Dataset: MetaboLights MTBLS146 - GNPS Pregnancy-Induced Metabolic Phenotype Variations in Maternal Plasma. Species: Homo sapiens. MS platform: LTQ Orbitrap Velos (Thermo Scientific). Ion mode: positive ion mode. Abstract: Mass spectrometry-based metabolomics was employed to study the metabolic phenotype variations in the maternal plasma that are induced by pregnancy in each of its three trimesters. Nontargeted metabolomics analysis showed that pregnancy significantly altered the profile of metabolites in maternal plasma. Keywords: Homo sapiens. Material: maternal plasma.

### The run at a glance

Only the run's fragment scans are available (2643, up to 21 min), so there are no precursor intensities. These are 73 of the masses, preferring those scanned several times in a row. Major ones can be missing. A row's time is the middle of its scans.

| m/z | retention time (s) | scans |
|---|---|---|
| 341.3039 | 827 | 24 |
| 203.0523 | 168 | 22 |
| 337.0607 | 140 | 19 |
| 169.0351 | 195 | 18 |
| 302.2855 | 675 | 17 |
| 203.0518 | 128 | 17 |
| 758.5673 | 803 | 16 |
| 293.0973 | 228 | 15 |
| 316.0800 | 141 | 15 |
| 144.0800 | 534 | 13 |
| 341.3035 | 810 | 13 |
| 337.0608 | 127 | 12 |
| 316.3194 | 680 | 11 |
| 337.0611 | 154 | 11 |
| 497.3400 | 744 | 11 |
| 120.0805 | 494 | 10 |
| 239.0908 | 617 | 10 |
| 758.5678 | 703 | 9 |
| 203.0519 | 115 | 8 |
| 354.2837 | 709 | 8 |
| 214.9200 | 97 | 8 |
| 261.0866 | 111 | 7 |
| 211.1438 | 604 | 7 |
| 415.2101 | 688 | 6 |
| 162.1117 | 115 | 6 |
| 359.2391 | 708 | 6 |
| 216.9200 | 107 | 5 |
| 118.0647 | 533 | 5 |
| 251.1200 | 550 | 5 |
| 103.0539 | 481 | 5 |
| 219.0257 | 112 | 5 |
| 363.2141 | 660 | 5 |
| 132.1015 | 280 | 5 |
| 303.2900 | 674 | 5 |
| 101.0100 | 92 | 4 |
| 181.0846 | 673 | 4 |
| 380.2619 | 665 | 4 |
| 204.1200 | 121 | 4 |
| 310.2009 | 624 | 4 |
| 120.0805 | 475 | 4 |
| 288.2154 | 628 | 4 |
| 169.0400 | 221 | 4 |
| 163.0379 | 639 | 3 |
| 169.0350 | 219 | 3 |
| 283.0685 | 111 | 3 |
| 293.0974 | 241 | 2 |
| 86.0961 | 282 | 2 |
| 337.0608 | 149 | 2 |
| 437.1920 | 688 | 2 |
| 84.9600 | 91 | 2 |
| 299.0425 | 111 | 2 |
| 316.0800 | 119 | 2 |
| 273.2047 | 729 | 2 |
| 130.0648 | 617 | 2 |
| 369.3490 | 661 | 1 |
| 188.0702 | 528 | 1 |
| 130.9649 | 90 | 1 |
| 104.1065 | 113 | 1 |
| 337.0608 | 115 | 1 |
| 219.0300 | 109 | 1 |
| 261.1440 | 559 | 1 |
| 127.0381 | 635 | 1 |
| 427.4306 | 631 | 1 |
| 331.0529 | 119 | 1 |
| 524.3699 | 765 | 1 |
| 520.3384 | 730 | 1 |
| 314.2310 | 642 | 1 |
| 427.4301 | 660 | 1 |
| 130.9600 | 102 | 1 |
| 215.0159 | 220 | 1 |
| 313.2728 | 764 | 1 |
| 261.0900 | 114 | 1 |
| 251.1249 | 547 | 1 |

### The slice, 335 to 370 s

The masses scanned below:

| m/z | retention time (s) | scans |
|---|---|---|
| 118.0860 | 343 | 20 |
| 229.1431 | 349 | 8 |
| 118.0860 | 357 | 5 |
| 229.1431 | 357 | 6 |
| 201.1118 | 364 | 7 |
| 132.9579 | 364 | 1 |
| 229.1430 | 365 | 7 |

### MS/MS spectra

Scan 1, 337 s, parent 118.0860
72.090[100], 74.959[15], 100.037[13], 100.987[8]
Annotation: Tentative composition C5H12NO2+. Some main peaks are unassigned, so the spectrum may be mixed.

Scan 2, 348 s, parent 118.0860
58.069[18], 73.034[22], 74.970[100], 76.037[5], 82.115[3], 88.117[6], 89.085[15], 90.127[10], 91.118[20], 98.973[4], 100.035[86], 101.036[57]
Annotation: Tentative composition C5H12NO2+. Some main peaks are unassigned, so the spectrum may be mixed.

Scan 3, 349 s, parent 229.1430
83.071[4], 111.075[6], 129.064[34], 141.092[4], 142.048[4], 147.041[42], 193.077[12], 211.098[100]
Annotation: Tentative composition C12H21O4+. A better scan would help confirm this. Some main peaks are unassigned, so the spectrum may be mixed.

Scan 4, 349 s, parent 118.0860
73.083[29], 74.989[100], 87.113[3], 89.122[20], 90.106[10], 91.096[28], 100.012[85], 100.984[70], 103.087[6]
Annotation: The ion is C5H12NO2+. A better scan would help confirm this. Some main peaks are unassigned, so the spectrum may be mixed.

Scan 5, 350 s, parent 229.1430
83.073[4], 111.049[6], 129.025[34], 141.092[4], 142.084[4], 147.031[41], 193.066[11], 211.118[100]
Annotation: Tentative composition C12H21O4+. A better scan would help confirm this. Some main peaks are unassigned, so the spectrum may be mixed.

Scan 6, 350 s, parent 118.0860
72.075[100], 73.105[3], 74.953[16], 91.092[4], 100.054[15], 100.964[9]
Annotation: Tentative composition C5H12NO2+. Some main peaks are unassigned, so the spectrum may be mixed.

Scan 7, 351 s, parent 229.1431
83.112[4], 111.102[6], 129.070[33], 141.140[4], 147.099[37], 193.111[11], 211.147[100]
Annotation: Tentative composition C12H21O4+. A better scan would help confirm this. Some main peaks are unassigned, so the spectrum may be mixed.

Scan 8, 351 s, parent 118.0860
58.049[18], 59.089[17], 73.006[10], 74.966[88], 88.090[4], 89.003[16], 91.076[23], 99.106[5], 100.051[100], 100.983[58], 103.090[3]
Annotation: Tentative composition C5H12NO2+. Some main peaks are unassigned, so the spectrum may be mixed.

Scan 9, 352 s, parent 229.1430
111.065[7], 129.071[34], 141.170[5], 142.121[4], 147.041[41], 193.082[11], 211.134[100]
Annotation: Tentative composition C12H21O4+. A better scan would help confirm this. Confidence 0.61.
Peak assignments: 129.071 = C10H9+ | 211.134 = C12H19O3+ (H2O lost)

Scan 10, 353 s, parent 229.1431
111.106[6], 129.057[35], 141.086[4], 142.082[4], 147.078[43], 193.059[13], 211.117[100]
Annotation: Tentative composition C12H21O4+. A better scan would help confirm this. Some main peaks are unassigned, so the spectrum may be mixed.

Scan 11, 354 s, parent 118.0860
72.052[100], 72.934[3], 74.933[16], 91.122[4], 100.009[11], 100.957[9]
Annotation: Tentative composition C5H12NO2+. Some main peaks are unassigned, so the spectrum may be mixed.

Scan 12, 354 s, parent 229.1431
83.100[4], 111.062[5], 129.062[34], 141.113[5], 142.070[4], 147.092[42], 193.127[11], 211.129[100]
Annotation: Tentative composition C12H21O4+. A better scan would help confirm this.

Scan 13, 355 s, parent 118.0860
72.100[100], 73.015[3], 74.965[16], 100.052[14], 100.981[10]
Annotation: Tentative composition C5H12NO2+. Some main peaks are unassigned, so the spectrum may be mixed.

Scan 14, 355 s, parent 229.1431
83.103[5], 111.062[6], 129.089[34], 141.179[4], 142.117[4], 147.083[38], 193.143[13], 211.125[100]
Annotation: Tentative composition C12H21O4+. A better scan would help confirm this. Some main peaks are unassigned, so the spectrum may be mixed.

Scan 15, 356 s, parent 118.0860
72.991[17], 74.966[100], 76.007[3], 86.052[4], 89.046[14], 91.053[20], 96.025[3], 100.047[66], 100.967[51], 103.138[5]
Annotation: Tentative composition C5H12NO2+. Some main peaks are unassigned, so the spectrum may be mixed.

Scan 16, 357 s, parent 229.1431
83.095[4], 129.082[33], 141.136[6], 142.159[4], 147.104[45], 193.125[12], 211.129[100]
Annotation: Tentative composition C12H21O4+. A better scan would help confirm this.

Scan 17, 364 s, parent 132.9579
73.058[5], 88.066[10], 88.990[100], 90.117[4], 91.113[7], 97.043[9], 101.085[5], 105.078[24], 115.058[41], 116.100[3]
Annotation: Likely inorganic or metal-containing ion. A better scan would help confirm this. Confidence 0.69.

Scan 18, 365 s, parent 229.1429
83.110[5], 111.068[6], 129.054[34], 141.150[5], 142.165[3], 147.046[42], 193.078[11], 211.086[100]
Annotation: Tentative composition C12H21O4+. A better scan would help confirm this. Some main peaks are unassigned, so the spectrum may be mixed.

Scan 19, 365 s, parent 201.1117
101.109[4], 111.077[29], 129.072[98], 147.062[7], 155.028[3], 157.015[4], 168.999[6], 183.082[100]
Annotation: Tentative composition C10H17O4+. A better scan would help confirm this. Some main peaks are unassigned, so the spectrum may be mixed.

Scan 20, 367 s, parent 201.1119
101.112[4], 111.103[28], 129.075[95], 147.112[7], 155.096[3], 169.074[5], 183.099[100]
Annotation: Tentative composition C10H17O4+. A better scan would help confirm this. Some main peaks are unassigned, so the spectrum may be mixed.

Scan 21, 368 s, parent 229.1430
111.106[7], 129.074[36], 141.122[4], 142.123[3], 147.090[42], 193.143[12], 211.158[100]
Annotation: The ion is C12H21O4+. A better scan would help confirm this. Some main peaks are unassigned, so the spectrum may be mixed.

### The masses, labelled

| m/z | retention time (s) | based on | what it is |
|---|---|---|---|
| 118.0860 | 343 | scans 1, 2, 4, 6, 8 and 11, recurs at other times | tentatively C5H12NO2+ (the spectrum may be mixed) (perhaps background, or a peak's tail) |
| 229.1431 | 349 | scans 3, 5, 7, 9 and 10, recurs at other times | tentatively C12H21O4+ (the spectrum may be mixed) (perhaps background, or a peak's tail) |
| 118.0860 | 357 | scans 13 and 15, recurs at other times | tentatively C5H12NO2+ (the spectrum may be mixed) (perhaps background, or a peak's tail) |
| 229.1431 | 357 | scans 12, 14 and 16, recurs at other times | tentatively C12H21O4+ (perhaps background, or a peak's tail) |
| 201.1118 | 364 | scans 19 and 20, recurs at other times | tentatively C10H17O4+ (the spectrum may be mixed) (perhaps background, or a peak's tail) |
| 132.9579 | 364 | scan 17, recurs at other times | probably an inorganic or metal-containing ion (perhaps background, or a peak's tail) |
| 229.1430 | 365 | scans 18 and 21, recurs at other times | tentatively C12H21O4+ (the spectrum may be mixed) (perhaps background, or a peak's tail) |